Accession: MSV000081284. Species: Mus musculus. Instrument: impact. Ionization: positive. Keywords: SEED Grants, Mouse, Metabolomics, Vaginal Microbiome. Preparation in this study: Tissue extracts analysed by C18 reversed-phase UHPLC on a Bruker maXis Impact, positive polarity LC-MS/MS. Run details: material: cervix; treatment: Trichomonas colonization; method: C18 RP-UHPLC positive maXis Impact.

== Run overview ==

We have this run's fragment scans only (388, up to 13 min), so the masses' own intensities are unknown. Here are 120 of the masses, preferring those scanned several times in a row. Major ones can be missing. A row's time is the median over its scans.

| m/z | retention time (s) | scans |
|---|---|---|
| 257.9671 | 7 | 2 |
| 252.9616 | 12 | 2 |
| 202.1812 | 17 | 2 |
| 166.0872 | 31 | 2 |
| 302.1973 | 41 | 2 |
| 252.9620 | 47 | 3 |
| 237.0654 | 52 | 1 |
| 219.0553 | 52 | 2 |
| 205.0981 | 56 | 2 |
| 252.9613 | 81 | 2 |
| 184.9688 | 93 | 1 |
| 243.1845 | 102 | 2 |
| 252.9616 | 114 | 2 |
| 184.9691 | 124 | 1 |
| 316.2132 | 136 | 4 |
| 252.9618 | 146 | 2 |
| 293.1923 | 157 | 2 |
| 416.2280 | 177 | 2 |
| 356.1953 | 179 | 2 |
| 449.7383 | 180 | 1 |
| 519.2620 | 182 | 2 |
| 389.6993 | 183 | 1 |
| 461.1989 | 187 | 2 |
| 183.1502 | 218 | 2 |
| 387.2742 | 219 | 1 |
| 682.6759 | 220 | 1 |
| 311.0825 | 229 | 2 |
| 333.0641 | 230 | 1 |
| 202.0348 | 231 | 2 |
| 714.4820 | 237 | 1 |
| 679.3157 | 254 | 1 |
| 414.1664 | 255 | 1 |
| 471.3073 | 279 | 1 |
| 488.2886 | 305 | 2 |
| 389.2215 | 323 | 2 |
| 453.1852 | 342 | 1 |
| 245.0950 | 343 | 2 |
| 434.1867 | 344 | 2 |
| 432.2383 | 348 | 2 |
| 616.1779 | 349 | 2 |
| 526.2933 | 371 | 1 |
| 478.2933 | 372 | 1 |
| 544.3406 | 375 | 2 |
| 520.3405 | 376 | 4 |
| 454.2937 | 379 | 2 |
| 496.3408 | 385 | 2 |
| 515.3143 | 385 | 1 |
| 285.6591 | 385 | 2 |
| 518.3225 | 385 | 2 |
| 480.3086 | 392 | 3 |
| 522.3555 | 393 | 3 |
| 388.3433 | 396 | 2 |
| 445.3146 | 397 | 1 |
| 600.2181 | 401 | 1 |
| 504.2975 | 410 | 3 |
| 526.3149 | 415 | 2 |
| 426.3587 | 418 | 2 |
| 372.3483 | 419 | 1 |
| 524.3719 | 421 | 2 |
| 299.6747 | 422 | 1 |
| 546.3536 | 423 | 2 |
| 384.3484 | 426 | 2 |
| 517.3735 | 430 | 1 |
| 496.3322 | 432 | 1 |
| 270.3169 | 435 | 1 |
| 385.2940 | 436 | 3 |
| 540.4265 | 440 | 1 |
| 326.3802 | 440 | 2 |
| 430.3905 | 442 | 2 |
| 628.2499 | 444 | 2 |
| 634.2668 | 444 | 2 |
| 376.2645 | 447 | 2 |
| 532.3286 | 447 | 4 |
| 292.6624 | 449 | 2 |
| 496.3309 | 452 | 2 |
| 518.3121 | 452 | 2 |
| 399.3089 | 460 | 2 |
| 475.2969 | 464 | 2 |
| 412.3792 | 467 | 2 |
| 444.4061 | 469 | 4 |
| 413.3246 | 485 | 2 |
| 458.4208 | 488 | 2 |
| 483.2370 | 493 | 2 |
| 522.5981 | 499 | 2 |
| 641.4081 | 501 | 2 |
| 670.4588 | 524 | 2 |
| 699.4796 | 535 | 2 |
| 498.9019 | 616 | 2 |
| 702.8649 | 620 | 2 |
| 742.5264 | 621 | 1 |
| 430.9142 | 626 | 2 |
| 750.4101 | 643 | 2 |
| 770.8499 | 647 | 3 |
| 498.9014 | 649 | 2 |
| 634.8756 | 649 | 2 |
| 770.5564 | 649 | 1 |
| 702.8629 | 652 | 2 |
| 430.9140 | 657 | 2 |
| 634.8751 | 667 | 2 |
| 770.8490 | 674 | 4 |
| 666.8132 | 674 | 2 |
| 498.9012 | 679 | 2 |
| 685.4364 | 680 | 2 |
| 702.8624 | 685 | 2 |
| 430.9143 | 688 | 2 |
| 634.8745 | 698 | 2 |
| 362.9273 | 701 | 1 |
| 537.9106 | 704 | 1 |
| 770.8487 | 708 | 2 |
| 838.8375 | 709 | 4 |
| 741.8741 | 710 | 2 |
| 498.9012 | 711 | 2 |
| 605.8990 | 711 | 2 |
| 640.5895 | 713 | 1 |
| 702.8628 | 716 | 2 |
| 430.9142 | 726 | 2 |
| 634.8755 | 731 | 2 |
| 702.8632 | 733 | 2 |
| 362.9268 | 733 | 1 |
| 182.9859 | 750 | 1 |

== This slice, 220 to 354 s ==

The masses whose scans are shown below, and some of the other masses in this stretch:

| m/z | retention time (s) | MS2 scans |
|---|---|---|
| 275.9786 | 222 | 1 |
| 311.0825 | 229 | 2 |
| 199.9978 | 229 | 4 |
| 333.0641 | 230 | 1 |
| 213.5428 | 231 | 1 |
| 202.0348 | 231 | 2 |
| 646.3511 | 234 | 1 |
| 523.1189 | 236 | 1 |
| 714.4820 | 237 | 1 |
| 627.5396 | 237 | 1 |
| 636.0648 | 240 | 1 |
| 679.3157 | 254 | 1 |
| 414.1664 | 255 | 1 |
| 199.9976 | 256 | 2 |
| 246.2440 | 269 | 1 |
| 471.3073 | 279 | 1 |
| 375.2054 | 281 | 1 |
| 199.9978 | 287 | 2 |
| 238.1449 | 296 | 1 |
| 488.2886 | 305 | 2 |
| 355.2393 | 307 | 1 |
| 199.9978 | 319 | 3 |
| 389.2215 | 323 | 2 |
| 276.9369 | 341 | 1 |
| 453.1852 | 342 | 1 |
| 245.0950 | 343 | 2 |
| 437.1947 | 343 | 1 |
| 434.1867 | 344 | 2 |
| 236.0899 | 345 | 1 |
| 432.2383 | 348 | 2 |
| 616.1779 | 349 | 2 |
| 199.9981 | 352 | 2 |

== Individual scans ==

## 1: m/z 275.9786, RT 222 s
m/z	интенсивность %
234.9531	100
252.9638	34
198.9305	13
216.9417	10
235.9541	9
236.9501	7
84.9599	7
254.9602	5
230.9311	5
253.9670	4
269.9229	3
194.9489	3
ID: Likely inorganic or metal-containing ion. (p = 0.80)

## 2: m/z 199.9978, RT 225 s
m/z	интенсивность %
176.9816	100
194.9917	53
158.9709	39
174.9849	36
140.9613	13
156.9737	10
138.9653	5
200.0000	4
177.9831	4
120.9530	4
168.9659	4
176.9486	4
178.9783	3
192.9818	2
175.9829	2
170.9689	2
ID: Likely inorganic or metal-containing ion. (p = 0.80)

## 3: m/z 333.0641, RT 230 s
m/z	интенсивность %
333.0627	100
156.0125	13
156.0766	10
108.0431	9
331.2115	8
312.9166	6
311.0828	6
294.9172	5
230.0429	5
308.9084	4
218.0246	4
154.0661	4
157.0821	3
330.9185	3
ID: C12H14N4NaO4S+; most likely C12H14N4O4S as [M+Na]+. No structure assigned.

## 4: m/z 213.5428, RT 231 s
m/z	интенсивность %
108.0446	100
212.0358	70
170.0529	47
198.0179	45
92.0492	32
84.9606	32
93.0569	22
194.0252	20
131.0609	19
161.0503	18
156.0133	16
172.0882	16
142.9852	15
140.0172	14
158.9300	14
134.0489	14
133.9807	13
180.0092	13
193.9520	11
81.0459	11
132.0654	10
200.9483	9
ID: Not annotated.

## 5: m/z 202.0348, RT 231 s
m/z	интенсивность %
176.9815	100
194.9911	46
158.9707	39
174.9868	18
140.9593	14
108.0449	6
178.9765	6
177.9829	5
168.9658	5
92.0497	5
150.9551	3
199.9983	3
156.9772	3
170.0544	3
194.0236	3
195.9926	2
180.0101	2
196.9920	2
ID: Likely inorganic or metal-containing ion. (p = 0.80)

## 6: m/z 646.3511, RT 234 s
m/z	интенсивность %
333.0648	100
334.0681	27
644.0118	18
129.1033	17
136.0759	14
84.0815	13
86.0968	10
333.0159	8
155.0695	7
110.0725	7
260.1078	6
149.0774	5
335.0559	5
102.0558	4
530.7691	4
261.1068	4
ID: Small ions: 129.1033 C6H13N2O+, 86.0968 C5H12N+, 84.0815 C5H10N+.

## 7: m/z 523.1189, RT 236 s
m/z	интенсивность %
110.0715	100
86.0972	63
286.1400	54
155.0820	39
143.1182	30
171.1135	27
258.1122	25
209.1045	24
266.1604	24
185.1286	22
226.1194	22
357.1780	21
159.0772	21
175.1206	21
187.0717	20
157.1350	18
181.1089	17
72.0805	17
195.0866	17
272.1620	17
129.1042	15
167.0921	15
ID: Small ions: 159.0772 C6H11N2O3+, 157.1350 C8H17N2O+, 110.0715 C5H8N3+, 86.0972 C5H12N+, 72.0805 C4H10N+. Commonly read as 110.0715 (histidine immonium), 86.0972 (leucine or isoleucine immonium), though other structures fit.

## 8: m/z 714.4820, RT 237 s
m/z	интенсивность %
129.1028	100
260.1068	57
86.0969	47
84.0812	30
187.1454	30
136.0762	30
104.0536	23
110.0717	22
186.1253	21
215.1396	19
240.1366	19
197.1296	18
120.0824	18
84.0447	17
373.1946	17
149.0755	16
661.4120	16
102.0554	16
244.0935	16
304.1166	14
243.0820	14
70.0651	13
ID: Small ions: 129.1028 C6H13N2O+, 110.0717 C5H8N3+, 102.0554 C4H8NO2+, 86.0969 C5H12N+, 84.0812 C5H10N+, 84.0447 C4H6NO+, 70.0651 C4H8N+. Commonly read as 110.0717 (histidine immonium), 86.0969 (leucine or isoleucine immonium), 84.0812 (lysine or pipecolate immonium), though other structures fit.

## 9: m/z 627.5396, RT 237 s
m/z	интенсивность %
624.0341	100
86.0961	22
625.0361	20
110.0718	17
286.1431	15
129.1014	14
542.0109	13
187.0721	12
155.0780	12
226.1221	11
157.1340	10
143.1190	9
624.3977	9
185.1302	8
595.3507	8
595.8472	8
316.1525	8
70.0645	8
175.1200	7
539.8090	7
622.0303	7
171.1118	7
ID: Small ions: 143.1190 C7H15N2O+, 110.0718 C5H8N3+, 86.0961 C5H12N+. Commonly read as 110.0718 (histidine immonium), 86.0961 (leucine or isoleucine immonium), though other structures fit.

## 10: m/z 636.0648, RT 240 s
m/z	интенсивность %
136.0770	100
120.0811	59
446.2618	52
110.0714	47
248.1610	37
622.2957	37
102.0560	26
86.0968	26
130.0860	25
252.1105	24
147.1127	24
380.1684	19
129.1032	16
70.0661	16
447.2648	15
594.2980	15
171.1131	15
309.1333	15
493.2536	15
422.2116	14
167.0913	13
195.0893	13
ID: Small ions: 147.1127 C6H15N2O2+, 136.0770 C8H10NO+, 129.1032 C6H13N2O+, 120.0811 C8H10N+, 110.0714 C5H8N3+, 102.0560 C4H8NO2+, 86.0968 C5H12N+, 70.0661 C4H8N+. Commonly read as 136.0770 (tyrosine immonium), 120.0811 (phenylalanine immonium), 110.0714 (histidine immonium), though other structures fit.

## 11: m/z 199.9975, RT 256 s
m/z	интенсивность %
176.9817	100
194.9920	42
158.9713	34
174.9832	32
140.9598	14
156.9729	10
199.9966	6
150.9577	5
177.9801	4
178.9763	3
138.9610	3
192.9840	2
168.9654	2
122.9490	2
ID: Likely inorganic or metal-containing ion. (p = 0.80)

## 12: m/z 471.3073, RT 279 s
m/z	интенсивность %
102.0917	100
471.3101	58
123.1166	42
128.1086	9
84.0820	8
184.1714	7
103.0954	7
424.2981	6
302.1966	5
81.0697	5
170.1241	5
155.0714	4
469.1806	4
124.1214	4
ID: C24H43N2O7+; most likely C24H42N2O7 as [M+H]+. No structure assigned. (p = 0.79).
Annotated peaks:
  81.0697 C6H9+
  84.0820 C5H10N+
  102.0917 C5H12NO+
  123.1166 C9H15+
  128.1086 C7H14NO+
  155.0714 C8H11O3+
  184.1714 C11H22NO+
  302.1966 C15H28NO5+ loss of C9H15NO2
  471.3101 C24H43N2O7+ (precursor)

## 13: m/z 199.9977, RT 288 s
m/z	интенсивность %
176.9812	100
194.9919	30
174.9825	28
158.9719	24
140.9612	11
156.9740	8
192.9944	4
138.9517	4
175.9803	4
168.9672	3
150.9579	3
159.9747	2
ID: Likely inorganic or metal-containing ion. (p = 0.80)

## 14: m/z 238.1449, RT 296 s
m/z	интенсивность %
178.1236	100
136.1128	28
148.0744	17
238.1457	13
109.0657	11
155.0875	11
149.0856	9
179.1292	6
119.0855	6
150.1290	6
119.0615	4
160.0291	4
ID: C13H20NO3+; most likely C13H19NO3 as [M+H]+. No structure assigned. (p = 0.88).
Annotated peaks:
  109.0657 C7H9O+ loss of C6H11NO2
  119.0855 C9H11+ loss of C4H9NO3
  136.1128 C9H14N+ loss of C4H6O3
  150.1290 C10H16N+ loss of C3H4O3
  178.1236 C11H16NO+ loss of C2H4O2
  238.1457 C13H20NO3+ (precursor)

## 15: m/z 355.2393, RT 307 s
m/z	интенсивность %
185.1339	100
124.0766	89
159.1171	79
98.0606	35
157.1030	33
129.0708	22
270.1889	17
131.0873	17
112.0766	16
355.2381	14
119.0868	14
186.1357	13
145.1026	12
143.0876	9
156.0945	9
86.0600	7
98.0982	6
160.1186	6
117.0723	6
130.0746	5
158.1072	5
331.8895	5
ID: Tentative composition C22H31N2O2+. (p = 0.77).
Annotated peaks:
  86.0600 C4H8NO+
  98.0606 C5H8NO+
  112.0766 C6H10NO+
  119.0868 C9H11+
  124.0766 C7H10NO+
  129.0708 C10H9+
  145.1026 C11H13+
  159.1171 C12H15+ loss of C10H16N2O2
  185.1339 C14H17+ loss of C8H14N2O2
  355.2381 C22H31N2O2+ (precursor)

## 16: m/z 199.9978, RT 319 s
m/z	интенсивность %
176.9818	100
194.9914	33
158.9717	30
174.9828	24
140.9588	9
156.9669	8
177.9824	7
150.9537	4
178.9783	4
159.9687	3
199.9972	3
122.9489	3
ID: Likely inorganic or metal-containing ion. (p = 0.80)

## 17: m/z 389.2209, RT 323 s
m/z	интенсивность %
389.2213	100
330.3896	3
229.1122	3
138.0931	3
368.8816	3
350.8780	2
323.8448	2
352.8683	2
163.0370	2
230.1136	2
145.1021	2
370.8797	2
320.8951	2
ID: Tentative composition C21H25N8+. A better scan would help confirm this.

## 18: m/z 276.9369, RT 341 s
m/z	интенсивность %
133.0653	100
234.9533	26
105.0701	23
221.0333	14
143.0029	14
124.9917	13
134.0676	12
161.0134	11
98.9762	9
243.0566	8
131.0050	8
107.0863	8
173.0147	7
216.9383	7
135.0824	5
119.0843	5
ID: Likely inorganic or metal-containing ion. A better scan would help confirm this. (p = 0.78)

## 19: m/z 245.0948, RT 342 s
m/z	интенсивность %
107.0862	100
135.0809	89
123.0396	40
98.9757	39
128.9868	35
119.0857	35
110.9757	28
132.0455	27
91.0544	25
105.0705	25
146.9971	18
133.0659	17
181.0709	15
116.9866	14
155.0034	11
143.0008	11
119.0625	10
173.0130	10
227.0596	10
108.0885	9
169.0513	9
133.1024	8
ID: Small ions: 133.1024 C10H13+, 119.0857 C9H11+, 107.0862 C8H11+, 105.0705 C8H9+, 91.0544 C7H7+. Commonly read as 91.0544 (benzyl or tropylium), though other structures fit.

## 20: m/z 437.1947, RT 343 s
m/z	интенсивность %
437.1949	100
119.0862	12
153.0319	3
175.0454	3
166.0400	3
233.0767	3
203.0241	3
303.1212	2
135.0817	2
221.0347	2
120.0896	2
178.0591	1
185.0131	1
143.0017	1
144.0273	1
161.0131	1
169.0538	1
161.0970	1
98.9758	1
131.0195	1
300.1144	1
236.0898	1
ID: [M+Na]+ of C24H30O6; a weak lead is Dimethyldibenzylidene sorbitol, Cc1ccc(C2OC3COC(c4ccc(C)c(C)c4)OC3C(C(O)CO)O2)cc1C or something close to it. (p = 0.55).
Possible structures for C24H30O6 [M+Na]+ (probability):
  Dimethyldibenzylidene sorbitol, Cc1ccc(C2OC3COC(c4ccc(C)c(C)c4)OC3C(C(O)CO)O2)cc1C (0.19)
  Cc1ccc(C2OCC(C3OC(c4ccc(C)c(C)c4)OC3C(O)CO)O2)cc1C (0.06)
  Cc1ccc(C2OC3COC(c4ccc(C)cc4C)OC3C(C(O)CO)O2)c(C)c1 (0.05)
  Cc1cc(C)cc(C2OC3COC(c4cc(C)cc(C)c4)OC3C(C(O)CO)O2)c1 (0.05)
  CCc1ccc(C2OC3COC(c4ccc(CC)cc4)OC3C(C(O)CO)O2)cc1 (0.05)
  something else (0.60)
Annotated peaks:
  119.0862 C9H11+
  135.0817 C9H11O+
  153.0319 C9H6NaO+
  161.0970 C11H13O+
  166.0400 C10H7NaO+•
  303.1212 C15H20NaO5+ loss of C9H10O
  437.1949 C24H30NaO6+ (precursor)

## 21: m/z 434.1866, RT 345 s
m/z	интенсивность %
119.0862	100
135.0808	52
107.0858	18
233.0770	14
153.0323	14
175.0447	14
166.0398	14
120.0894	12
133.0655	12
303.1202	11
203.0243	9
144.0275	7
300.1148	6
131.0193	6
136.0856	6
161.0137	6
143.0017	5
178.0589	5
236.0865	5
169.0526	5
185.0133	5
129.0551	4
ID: Small ions: 119.0862 C9H11+, 107.0858 C8H11+.

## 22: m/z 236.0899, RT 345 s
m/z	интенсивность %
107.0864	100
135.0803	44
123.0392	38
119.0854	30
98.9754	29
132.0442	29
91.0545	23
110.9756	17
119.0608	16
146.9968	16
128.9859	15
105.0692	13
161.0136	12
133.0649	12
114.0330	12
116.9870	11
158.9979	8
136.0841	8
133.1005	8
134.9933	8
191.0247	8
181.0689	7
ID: Small ions: 119.0854 C9H11+, 119.0608 C7H7N2+, 107.0864 C8H11+, 91.0545 C7H7+. Commonly read as 91.0545 (benzyl or tropylium), though other structures fit.

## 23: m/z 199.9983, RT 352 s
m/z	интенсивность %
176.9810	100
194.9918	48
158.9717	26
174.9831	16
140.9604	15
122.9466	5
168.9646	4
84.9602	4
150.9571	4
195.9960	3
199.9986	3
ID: Likely inorganic or metal-containing ion. (p = 0.80)

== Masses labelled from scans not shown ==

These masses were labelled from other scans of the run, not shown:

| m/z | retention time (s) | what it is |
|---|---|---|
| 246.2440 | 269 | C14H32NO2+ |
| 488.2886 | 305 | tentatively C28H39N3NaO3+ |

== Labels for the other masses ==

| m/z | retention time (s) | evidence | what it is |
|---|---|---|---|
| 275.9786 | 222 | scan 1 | probably an inorganic or metal-containing ion |
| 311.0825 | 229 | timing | probably [M+H]+ of the molecule that gives 333.0641 (C12H14N4O4S) |
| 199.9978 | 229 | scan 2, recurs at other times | probably an inorganic or metal-containing ion (perhaps background, or a peak's tail) |
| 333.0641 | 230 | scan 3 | probably C12H14N4O4S [M+Na]+ |
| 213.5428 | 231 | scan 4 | unassigned |
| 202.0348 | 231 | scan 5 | probably an inorganic or metal-containing ion |
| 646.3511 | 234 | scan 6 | unassigned |
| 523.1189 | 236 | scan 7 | unassigned |
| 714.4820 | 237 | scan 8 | unassigned |
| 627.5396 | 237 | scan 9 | unassigned |
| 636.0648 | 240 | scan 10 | unassigned |
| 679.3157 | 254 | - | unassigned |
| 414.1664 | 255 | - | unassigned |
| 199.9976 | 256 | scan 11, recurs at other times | probably an inorganic or metal-containing ion (perhaps background, or a peak's tail) |
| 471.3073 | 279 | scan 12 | probably C24H42N2O7 [M+H]+ |
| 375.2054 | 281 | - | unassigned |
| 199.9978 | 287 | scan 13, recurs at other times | probably an inorganic or metal-containing ion (perhaps background, or a peak's tail) |
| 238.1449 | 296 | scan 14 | probably C13H19NO3 [M+H]+ |
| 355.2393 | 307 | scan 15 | tentatively C22H31N2O2+ |
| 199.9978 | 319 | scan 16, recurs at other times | probably an inorganic or metal-containing ion (perhaps background, or a peak's tail) |
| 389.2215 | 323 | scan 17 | tentatively C21H25N8+ |
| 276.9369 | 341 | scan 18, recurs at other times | probably an inorganic or metal-containing ion (perhaps background, or a peak's tail) |
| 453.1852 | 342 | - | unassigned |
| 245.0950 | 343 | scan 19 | unassigned |
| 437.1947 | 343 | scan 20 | tentatively Dimethyldibenzylidene sorbitol or an isomer, C24H30O6 [M+Na]+ |
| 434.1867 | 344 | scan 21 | unassigned |
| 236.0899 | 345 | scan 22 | unassigned |
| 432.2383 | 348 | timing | probably [M+NH4]+ of the molecule that gives 437.1947 (tentatively Dimethyldibenzylidene sorbitol or an isomer) |
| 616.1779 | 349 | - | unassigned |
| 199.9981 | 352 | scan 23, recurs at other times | probably an inorganic or metal-containing ion (perhaps background, or a peak's tail) |

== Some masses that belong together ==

- At 230 s, 2 masses probably come from one molecule, C12H14N4O4S: 333.0641 [M+Na]+ and 311.0825 [M+H]+.
- At 343 s, 2 masses probably come from one molecule, tentatively Dimethyldibenzylidene sorbitol or an isomer (C24H30O6): 437.1947 [M+Na]+ and 432.2383 [M+NH4]+.